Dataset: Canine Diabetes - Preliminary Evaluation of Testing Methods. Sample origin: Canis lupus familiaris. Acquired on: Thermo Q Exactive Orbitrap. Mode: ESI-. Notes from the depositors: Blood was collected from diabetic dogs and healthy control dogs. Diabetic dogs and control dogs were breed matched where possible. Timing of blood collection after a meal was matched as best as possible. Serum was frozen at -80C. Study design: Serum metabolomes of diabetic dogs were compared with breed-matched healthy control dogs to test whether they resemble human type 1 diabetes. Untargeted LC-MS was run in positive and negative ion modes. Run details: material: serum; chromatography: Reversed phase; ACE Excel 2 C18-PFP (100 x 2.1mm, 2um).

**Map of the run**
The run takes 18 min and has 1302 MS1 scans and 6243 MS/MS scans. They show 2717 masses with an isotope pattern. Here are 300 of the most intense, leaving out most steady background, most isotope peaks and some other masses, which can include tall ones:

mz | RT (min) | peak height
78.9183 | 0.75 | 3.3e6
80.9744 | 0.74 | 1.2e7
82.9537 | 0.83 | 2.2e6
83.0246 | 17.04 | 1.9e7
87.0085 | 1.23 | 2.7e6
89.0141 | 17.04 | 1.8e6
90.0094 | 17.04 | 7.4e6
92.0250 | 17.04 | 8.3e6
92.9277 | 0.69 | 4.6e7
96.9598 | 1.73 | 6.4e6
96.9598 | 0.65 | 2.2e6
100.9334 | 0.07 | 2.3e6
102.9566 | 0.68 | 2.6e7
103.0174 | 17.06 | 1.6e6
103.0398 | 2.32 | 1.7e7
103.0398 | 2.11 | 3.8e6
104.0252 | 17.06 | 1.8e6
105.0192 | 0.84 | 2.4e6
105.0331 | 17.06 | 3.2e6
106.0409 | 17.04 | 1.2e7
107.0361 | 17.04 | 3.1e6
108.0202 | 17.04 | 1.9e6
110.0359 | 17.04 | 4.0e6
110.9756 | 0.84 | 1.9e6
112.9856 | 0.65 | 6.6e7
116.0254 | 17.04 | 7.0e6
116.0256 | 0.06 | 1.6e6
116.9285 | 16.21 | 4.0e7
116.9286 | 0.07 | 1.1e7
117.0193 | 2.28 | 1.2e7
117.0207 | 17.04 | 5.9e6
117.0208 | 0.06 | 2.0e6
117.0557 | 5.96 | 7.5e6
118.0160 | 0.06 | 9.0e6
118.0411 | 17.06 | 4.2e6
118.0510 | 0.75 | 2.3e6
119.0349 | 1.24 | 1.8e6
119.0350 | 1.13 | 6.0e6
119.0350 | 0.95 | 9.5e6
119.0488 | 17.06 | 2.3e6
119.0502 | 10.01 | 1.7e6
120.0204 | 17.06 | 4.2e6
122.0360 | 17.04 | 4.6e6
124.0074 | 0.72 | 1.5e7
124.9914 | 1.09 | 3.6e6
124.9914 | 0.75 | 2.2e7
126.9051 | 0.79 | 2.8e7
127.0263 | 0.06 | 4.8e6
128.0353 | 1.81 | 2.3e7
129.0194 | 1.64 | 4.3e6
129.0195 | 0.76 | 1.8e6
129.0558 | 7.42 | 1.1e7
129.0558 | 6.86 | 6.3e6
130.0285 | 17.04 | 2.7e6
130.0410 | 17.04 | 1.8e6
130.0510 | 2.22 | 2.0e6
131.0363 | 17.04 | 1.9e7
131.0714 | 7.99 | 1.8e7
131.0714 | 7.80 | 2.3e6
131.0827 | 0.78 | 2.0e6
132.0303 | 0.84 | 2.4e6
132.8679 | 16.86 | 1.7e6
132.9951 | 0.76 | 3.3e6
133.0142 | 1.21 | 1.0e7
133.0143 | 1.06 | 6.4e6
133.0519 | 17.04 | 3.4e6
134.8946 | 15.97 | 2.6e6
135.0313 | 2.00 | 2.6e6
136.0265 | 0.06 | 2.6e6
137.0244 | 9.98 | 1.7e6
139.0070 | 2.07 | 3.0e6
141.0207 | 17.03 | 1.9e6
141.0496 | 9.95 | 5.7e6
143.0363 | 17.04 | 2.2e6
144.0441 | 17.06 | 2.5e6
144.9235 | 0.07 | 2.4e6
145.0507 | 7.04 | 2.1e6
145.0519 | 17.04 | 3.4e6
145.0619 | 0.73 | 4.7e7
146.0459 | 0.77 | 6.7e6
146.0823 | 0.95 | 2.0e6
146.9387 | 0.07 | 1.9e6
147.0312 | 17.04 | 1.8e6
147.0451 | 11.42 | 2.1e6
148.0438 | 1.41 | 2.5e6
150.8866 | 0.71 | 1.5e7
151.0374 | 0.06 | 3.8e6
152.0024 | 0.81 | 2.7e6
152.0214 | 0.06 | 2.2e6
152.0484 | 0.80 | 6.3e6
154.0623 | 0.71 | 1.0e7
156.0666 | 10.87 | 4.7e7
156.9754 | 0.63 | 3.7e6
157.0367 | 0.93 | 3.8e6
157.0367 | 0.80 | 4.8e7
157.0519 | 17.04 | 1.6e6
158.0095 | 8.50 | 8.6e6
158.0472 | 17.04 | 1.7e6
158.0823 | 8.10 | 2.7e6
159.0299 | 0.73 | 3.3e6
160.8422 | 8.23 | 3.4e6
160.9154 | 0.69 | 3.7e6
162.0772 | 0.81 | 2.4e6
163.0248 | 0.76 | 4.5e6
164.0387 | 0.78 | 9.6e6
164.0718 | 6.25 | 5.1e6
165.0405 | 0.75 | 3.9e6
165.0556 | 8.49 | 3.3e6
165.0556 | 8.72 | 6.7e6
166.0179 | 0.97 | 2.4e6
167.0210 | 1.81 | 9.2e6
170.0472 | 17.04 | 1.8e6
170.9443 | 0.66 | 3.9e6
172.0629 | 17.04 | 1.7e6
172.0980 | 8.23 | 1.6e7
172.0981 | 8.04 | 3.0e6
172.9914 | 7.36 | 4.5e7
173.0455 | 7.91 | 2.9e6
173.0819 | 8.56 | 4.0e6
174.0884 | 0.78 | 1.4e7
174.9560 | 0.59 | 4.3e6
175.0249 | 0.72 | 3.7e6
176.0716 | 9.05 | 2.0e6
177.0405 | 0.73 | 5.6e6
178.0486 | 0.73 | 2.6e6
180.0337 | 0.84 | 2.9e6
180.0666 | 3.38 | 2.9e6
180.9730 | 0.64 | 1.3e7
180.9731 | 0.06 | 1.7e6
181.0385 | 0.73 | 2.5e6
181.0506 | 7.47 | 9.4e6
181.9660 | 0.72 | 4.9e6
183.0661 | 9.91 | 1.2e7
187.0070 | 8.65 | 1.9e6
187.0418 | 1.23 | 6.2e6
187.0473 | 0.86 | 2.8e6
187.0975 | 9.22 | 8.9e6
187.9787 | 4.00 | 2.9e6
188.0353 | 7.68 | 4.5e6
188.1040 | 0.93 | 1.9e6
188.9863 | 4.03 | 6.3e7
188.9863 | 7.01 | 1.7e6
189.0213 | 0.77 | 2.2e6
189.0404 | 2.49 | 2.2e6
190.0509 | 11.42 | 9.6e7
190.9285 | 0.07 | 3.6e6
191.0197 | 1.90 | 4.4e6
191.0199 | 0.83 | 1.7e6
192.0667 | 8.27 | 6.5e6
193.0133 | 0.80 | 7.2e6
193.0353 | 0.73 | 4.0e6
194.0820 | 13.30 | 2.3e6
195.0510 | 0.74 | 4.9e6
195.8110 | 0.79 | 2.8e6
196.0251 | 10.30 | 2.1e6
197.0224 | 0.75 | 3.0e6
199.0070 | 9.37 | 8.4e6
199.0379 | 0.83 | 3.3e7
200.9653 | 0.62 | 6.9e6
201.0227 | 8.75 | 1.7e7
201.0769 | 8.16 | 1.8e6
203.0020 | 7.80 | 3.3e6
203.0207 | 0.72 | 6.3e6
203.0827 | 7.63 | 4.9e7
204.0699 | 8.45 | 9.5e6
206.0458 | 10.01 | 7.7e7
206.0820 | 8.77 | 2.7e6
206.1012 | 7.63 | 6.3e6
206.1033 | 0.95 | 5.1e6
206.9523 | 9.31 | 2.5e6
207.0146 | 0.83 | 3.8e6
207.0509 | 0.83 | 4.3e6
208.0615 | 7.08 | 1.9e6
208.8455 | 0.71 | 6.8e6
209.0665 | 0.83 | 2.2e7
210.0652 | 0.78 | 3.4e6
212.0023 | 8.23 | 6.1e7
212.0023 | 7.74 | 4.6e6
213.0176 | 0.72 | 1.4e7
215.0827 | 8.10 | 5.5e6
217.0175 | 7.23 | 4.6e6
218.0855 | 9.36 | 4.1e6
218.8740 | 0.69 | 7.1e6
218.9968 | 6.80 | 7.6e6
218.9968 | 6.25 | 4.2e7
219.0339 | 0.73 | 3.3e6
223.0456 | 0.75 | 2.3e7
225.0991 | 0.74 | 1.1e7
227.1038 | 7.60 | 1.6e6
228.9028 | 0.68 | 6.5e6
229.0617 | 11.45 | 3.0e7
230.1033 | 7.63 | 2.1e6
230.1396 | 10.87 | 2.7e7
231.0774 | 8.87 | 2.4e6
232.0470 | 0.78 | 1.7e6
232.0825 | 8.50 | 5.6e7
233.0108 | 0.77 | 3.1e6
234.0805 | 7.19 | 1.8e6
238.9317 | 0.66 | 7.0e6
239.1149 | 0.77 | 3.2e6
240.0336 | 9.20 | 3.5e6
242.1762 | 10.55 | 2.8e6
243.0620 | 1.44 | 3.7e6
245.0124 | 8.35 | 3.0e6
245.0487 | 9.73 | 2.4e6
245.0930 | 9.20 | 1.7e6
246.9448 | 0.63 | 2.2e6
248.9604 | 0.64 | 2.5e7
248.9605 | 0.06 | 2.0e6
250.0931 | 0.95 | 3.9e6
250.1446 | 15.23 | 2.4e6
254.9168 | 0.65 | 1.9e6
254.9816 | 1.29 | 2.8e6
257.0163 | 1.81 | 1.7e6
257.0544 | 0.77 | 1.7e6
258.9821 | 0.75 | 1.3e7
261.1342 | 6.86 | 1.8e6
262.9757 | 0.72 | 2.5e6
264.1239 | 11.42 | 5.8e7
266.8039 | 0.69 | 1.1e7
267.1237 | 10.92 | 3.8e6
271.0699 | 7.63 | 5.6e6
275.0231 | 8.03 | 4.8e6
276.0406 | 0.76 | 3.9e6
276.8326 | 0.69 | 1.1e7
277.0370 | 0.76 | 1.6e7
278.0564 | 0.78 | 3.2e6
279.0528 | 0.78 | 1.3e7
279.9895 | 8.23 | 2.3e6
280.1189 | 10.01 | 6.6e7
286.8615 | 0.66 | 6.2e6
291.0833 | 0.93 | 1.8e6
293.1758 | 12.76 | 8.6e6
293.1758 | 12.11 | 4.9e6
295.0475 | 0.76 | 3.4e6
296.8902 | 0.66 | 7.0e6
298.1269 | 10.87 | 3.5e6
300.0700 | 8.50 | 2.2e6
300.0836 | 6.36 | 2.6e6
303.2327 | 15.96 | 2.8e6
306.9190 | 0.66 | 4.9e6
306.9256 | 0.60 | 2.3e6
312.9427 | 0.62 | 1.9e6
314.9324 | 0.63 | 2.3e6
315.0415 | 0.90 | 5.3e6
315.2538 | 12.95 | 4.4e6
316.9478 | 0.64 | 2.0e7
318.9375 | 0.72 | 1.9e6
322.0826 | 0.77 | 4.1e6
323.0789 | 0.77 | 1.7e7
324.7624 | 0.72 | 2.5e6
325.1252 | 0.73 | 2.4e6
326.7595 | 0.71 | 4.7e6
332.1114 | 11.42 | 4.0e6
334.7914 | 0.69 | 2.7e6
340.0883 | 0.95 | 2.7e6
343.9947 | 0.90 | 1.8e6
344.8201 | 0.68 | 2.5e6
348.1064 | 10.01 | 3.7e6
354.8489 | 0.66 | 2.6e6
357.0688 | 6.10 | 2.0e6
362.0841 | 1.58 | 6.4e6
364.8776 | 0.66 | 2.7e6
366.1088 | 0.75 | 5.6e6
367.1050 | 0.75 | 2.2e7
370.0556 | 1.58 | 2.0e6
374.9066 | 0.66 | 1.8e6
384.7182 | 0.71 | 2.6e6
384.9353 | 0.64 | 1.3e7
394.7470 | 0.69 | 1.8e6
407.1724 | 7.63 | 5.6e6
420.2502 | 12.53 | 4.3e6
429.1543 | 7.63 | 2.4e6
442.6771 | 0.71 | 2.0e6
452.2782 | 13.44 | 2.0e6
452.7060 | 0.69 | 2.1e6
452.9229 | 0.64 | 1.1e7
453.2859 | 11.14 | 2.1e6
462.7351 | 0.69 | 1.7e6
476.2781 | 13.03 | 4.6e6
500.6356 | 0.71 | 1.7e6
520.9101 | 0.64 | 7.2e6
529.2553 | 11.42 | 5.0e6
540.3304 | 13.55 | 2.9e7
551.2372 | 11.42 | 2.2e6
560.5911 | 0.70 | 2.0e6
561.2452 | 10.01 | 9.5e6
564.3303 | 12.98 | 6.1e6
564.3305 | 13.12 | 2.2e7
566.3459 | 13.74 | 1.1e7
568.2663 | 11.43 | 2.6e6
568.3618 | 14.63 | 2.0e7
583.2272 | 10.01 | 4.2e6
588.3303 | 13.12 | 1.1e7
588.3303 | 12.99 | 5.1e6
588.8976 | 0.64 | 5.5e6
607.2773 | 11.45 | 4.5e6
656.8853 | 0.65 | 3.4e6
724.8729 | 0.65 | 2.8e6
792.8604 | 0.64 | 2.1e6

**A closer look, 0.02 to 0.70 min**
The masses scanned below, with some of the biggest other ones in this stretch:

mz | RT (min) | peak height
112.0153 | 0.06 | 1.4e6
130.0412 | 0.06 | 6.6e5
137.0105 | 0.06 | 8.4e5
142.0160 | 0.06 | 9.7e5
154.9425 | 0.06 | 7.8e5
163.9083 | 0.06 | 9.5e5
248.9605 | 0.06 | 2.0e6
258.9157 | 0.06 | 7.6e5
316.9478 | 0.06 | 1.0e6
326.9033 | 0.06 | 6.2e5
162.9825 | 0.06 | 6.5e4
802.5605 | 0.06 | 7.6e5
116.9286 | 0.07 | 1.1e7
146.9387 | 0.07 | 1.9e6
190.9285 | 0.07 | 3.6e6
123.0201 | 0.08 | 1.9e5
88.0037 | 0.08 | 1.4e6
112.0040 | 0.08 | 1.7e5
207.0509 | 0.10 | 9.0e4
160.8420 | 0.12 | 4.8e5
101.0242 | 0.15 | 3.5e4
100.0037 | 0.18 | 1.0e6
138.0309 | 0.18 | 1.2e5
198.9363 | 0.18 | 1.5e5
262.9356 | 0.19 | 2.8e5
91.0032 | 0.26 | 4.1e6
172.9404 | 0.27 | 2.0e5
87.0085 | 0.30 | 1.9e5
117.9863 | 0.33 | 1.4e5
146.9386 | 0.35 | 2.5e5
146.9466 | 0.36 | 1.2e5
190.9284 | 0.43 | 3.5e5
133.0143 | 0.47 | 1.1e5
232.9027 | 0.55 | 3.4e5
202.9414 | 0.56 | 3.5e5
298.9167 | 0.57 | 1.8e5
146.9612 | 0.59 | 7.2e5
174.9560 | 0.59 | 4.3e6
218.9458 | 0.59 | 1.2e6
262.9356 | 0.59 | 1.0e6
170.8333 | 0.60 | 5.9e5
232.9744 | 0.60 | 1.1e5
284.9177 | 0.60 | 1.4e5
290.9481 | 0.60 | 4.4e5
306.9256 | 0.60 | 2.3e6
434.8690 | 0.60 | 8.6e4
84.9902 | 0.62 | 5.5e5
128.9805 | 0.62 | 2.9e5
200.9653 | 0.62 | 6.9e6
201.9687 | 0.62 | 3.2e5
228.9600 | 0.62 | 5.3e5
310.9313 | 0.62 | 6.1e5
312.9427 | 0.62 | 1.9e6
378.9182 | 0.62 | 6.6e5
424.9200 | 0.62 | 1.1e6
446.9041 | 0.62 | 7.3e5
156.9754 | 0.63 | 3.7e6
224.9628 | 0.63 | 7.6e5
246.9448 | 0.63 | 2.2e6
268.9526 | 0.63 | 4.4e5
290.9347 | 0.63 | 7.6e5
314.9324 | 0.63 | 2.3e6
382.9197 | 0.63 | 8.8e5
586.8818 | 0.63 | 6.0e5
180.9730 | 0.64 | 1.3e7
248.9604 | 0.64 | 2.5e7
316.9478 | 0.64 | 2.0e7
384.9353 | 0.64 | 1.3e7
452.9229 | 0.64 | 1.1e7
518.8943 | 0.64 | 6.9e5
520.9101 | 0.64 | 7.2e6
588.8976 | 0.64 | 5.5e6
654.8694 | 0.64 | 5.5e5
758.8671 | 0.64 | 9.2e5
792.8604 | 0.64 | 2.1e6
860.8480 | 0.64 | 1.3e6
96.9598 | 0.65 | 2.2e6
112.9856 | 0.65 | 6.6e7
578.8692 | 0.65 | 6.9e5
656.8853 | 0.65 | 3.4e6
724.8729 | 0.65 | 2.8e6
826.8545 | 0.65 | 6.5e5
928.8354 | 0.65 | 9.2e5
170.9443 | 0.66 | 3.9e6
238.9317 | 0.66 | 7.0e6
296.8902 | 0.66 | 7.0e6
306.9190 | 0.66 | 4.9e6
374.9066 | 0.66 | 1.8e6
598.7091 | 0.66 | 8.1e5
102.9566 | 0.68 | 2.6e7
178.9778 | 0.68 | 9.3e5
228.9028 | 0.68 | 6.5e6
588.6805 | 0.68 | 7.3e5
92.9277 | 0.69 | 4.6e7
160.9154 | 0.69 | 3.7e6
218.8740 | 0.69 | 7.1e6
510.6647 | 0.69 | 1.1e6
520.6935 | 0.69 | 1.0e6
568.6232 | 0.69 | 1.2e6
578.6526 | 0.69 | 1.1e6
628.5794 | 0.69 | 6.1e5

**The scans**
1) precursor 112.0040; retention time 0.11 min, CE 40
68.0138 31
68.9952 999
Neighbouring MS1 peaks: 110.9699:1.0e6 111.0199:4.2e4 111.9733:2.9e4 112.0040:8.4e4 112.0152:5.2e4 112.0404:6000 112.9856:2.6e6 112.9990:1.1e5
C4H2NO3-; most likely C4H3NO3 as [M-H]-. No structure assigned. Much of the strong signal is not assigned to this ion. The spectrum may be mixed.

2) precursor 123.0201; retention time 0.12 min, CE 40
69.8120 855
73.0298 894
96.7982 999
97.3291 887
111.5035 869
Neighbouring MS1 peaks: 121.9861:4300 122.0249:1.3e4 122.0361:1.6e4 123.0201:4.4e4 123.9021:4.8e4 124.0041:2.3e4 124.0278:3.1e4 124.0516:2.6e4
The ion is C5H3N2O2-. This scan alone may not settle the call. Much of the strong signal is not assigned to this ion.

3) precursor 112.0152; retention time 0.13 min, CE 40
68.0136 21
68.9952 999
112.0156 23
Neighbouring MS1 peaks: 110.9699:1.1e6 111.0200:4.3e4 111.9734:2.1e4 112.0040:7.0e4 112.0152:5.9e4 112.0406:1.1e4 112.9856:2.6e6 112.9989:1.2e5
C3H2N3O2-; most likely C3H3N3O2 as [M-H]-. No structure assigned. Much of the strong signal is not assigned to this ion. The spectrum may be mixed.

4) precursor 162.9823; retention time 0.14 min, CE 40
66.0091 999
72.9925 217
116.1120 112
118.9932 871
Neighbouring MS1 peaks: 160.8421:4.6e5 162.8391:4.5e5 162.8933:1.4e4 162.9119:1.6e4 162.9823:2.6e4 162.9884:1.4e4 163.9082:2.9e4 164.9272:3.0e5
Best ion formula, uncertain: C3F5O2-. The spectrum may be mixed.

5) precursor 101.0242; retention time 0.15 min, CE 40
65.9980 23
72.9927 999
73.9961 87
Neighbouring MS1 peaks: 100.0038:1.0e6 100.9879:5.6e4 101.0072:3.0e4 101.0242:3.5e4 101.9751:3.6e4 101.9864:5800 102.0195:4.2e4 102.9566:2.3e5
Best ion formula, uncertain: C4H5O3-. The spectrum may be mixed.
Peak assignments: 72.9927 C2HO3- (loss of C2H4)

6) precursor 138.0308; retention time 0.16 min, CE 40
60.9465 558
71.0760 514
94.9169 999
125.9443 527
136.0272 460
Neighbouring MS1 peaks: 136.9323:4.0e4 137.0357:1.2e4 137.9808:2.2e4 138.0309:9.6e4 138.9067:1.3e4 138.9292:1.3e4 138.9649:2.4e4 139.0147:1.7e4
The ion is C5H4N3O2-. This ion alone may not settle the call. Much of the strong signal is not assigned to this ion.

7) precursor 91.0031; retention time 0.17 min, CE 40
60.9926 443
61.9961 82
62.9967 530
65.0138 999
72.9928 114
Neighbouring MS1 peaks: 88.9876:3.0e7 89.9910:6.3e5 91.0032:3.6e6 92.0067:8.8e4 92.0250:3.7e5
Precursor loses H2O to 72.9928, CH2O to 60.9926. Formula: undetermined. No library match.

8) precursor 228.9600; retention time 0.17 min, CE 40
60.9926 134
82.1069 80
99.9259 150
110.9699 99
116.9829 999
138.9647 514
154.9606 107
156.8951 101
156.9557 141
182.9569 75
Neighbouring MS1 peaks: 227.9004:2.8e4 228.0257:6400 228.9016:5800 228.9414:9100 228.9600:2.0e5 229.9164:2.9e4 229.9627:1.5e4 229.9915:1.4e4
Likely inorganic or metal-containing ion.

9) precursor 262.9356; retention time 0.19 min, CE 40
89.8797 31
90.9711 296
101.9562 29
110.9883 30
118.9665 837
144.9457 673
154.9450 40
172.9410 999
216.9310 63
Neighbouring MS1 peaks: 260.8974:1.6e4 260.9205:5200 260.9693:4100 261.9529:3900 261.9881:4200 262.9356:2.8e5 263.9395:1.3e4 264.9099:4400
Likely inorganic or metal-containing ion.

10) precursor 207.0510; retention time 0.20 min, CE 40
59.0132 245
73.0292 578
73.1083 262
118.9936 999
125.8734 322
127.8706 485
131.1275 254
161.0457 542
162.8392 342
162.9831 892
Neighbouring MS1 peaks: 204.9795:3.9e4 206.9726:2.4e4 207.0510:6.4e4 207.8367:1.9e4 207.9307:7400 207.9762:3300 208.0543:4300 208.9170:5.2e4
Best ion formula, uncertain: C7H11O7-. Much of the strong signal is not assigned to this ion.

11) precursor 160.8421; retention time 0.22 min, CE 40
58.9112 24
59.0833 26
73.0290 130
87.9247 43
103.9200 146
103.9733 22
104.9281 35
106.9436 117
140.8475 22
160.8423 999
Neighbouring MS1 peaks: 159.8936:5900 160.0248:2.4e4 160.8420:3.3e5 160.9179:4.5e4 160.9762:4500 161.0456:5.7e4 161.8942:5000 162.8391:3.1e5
Likely inorganic or metal-containing ion.

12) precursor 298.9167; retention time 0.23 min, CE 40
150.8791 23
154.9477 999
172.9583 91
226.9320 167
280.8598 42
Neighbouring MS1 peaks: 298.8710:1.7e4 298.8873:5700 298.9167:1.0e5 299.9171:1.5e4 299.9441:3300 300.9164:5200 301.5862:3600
Likely inorganic or metal-containing ion.

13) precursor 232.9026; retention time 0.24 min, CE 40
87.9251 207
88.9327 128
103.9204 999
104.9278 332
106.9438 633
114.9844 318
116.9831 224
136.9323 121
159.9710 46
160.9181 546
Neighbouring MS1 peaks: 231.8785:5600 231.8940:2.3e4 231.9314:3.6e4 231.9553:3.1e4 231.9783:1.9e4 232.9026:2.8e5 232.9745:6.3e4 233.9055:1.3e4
Likely inorganic or metal-containing ion.

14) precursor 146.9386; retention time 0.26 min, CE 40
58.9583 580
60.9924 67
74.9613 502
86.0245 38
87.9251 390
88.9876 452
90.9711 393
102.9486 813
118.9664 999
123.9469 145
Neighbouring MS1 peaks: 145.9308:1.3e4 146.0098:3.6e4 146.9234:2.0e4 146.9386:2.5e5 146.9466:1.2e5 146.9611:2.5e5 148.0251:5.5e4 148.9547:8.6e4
Likely inorganic or metal-containing ion. The spectrum may be mixed.

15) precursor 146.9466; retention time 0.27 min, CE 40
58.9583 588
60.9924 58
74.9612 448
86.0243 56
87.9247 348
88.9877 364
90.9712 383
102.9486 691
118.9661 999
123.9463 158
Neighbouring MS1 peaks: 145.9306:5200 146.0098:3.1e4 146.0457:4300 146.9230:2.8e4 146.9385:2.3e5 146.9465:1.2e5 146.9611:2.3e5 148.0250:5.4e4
Likely inorganic or metal-containing ion. The spectrum may be mixed.

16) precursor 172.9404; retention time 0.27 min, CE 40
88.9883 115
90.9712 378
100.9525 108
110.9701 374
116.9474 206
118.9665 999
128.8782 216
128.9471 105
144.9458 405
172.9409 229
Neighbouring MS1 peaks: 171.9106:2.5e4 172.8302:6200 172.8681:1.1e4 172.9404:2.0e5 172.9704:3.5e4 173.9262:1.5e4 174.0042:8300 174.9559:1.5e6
Likely inorganic or metal-containing ion.

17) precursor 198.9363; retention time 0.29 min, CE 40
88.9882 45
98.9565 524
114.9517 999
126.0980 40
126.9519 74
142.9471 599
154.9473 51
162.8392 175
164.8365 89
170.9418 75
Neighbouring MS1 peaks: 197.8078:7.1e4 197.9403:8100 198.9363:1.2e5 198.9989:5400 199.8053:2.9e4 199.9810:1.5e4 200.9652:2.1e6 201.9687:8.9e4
Likely inorganic or metal-containing ion.

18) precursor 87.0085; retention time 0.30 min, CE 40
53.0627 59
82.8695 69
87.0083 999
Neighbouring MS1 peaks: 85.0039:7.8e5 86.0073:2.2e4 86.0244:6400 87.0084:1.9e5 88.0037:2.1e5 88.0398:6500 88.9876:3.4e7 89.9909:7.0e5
Best ion formula, uncertain: C3H3O3-. This ion alone may not settle the call.

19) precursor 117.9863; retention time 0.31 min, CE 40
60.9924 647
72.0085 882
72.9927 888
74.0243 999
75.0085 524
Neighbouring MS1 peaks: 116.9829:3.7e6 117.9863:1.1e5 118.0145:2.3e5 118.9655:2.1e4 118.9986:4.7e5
The ion is C3HO5-. The selected precursor is its M+1 isotope peak. The spectrum may be mixed.

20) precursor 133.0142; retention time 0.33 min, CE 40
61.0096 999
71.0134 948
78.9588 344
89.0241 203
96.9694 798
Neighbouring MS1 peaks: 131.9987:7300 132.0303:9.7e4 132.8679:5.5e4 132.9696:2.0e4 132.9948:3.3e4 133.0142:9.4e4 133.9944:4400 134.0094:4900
The ion is C4H5O5-. The spectrum may be mixed.

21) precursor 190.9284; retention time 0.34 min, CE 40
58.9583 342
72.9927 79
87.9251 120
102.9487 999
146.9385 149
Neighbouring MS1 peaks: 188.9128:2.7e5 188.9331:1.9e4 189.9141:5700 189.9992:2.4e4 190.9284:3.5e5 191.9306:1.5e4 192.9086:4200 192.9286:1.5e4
Likely inorganic or metal-containing ion.

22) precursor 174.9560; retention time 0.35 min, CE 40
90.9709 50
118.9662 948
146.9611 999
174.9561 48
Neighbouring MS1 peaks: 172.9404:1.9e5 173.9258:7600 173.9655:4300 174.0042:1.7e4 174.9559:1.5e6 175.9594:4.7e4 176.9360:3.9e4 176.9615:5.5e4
Likely calcium adduct ion: CaC3H3O6-.

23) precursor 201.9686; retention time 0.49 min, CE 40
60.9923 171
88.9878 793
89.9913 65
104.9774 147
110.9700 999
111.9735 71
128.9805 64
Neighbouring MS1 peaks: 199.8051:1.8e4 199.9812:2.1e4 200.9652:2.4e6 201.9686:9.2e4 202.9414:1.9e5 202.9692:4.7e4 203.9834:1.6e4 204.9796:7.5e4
Likely inorganic or metal-containing ion.

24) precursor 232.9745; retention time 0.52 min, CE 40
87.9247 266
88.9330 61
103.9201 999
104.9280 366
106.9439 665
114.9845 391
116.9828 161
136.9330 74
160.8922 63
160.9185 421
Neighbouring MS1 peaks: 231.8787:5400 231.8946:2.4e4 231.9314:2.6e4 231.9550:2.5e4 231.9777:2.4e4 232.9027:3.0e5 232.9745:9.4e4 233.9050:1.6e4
Likely inorganic or metal-containing ion. The spectrum may be mixed.

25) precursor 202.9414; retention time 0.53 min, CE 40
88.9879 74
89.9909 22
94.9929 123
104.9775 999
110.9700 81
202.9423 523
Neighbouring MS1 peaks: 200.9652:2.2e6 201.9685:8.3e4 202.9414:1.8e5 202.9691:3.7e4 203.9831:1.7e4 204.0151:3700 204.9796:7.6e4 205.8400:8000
Likely inorganic or metal-containing ion.

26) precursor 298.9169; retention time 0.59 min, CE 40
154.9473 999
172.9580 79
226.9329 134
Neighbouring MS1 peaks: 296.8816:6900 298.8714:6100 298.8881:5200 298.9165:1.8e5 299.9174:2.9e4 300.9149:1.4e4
Likely inorganic or metal-containing ion.

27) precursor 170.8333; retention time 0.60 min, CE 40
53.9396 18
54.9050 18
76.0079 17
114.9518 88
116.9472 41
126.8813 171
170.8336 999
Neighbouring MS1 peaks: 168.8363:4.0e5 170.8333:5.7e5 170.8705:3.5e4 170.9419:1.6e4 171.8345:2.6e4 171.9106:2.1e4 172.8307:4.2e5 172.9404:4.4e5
Likely inorganic or metal-containing ion.

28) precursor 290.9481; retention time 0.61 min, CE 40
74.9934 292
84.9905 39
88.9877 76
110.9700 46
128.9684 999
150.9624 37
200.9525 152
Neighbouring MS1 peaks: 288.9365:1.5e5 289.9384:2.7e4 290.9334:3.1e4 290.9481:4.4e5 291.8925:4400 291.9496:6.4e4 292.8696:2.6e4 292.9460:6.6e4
Likely inorganic or metal-containing ion.

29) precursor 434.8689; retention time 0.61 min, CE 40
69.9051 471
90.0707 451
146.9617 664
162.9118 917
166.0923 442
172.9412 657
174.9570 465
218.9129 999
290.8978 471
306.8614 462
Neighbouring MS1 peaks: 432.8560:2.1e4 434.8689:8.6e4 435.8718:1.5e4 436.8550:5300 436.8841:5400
Likely inorganic or metal-containing ion.

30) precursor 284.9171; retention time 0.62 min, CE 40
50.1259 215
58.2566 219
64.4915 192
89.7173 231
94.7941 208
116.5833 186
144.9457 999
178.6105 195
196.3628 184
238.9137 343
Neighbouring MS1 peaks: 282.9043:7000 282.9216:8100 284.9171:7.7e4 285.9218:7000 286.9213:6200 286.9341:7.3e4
Likely inorganic or metal-containing ion. This scan alone may not settle the call.

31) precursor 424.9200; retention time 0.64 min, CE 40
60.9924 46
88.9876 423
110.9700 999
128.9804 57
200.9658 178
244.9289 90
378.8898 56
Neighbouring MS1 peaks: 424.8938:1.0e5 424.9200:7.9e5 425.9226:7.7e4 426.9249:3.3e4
Likely inorganic or metal-containing ion.

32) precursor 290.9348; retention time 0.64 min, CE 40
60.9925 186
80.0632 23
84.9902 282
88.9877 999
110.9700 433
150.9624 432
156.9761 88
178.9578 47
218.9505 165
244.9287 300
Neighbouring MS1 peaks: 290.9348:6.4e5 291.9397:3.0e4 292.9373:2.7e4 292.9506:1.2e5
Likely inorganic or metal-containing ion.

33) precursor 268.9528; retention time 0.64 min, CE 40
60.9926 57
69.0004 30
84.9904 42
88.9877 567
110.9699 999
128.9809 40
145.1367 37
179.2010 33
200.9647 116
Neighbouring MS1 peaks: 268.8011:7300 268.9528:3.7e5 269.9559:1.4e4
Likely inorganic or metal-containing ion.

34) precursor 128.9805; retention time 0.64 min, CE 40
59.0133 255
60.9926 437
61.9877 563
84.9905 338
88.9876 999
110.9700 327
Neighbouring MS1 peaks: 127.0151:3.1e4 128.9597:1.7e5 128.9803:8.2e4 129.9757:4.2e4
Likely inorganic or metal-containing ion. The spectrum may be mixed.

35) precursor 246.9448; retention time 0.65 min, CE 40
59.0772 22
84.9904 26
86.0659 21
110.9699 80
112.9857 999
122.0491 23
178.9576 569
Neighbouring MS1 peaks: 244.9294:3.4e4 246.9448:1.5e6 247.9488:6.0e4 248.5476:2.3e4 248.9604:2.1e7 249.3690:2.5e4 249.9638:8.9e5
Likely inorganic or metal-containing ion.

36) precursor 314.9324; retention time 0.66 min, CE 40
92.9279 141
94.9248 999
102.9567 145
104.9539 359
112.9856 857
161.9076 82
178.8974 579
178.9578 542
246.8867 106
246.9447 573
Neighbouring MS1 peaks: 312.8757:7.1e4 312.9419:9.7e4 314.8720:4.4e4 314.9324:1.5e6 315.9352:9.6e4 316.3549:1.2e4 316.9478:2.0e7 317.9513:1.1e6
Likely inorganic or metal-containing ion.

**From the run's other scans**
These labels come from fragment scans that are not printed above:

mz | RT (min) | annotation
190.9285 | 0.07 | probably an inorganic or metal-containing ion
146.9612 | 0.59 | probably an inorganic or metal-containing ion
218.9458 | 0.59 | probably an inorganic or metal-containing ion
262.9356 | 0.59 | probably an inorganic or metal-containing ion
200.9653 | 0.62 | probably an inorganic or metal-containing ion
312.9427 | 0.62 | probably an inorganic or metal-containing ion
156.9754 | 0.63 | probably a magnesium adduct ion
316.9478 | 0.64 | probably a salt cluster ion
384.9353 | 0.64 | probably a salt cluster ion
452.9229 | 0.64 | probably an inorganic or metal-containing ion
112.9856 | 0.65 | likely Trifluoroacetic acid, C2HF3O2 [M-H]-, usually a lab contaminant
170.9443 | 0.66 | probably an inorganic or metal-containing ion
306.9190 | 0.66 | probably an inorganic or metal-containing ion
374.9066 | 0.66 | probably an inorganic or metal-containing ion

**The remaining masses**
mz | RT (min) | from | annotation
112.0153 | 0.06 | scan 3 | probably C3H3N3O2 [M-H]- (the spectrum may be mixed)
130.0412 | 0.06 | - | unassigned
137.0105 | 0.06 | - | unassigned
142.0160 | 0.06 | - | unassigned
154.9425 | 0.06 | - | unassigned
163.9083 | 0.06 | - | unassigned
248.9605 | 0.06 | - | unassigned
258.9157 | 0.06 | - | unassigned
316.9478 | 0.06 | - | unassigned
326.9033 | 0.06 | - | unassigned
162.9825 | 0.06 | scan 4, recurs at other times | tentatively C3F5O2- (the spectrum may be mixed) (perhaps background, or a peak's tail)
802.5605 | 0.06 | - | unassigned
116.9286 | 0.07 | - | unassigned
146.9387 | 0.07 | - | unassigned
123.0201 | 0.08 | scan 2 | probably C5H3N2O2- (the spectrum may be mixed)
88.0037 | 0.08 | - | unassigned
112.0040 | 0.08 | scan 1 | probably C4H3NO3 [M-H]- (the spectrum may be mixed)
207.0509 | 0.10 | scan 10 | tentatively C7H11O7- (the spectrum may be mixed)
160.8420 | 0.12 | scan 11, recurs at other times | probably an inorganic or metal-containing ion (perhaps background, or a peak's tail)
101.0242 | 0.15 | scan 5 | tentatively C4H5O3- (the spectrum may be mixed)
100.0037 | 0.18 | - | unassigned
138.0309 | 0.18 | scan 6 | probably C5H4N3O2- (the spectrum may be mixed)
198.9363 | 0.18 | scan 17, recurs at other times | probably an inorganic or metal-containing ion (perhaps background, or a peak's tail)
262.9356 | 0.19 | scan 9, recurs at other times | probably an inorganic or metal-containing ion (perhaps background, or a peak's tail)
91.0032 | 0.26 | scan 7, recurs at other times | unassigned (perhaps background, or a peak's tail)
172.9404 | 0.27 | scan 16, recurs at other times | probably an inorganic or metal-containing ion (perhaps background, or a peak's tail)
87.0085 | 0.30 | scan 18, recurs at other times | tentatively C3H3O3- (perhaps background, or a peak's tail)
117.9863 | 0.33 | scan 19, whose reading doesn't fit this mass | unassigned
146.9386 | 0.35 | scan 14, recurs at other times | probably an inorganic or metal-containing ion (perhaps background, or a peak's tail)
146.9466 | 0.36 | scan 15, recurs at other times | probably an inorganic or metal-containing ion (perhaps background, or a peak's tail)
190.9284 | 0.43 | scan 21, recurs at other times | probably an inorganic or metal-containing ion (perhaps background, or a peak's tail)
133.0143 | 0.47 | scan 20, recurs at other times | probably C4H5O5- (the spectrum may be mixed) (perhaps background, or a peak's tail)
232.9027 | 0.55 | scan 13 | probably an inorganic or metal-containing ion
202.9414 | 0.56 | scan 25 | probably an inorganic or metal-containing ion
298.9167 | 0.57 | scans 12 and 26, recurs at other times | probably an inorganic or metal-containing ion (perhaps background, or a peak's tail)
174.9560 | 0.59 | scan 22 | probably a calcium adduct ion
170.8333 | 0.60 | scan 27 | probably an inorganic or metal-containing ion
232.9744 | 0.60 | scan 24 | probably an inorganic or metal-containing ion
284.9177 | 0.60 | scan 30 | probably an inorganic or metal-containing ion
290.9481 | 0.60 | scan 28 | probably an inorganic or metal-containing ion
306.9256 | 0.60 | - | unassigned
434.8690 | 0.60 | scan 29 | probably an inorganic or metal-containing ion
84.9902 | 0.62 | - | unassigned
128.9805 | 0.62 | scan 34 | probably an inorganic or metal-containing ion
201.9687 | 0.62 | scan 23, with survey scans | probably an isotope peak of 200.9653
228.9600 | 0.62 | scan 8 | probably an inorganic or metal-containing ion
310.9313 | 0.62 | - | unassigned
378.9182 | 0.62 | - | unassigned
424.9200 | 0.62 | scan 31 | probably an inorganic or metal-containing ion
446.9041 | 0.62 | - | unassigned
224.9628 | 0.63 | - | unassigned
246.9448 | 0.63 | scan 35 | probably an inorganic or metal-containing ion
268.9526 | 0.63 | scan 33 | probably an inorganic or metal-containing ion
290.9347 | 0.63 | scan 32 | probably an inorganic or metal-containing ion
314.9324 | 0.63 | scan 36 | probably an inorganic or metal-containing ion
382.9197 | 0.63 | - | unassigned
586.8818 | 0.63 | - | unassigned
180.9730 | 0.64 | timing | probably [M-H+HCOONa]- of the molecule that gives 112.9856 (likely Trifluoroacetic acid), usually a lab contaminant
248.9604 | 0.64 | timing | probably [2M+Na-2H]- of the molecule that gives 112.9856 (likely Trifluoroacetic acid), usually a lab contaminant
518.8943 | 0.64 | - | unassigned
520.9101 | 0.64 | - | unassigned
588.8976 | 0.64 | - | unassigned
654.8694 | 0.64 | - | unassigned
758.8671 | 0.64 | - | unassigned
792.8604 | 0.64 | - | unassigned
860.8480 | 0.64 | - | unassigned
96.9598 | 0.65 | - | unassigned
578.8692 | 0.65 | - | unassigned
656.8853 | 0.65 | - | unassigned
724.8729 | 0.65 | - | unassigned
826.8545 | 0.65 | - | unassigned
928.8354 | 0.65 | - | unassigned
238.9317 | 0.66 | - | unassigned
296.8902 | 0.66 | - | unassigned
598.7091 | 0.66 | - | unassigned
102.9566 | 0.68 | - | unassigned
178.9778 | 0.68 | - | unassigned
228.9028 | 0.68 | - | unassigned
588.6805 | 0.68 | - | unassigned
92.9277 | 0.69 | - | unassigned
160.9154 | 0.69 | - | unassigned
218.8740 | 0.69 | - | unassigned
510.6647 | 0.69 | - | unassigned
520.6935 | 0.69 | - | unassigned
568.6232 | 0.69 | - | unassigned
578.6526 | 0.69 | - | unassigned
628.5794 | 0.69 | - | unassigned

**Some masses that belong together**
- At 0.65 min, 3 masses probably come from one molecule, likely Trifluoroacetic acid (C2HF3O2), usually a lab contaminant: 112.9856 [M-H]-, 180.9730 [M-H+HCOONa]- and 248.9604 [2M+Na-2H]-.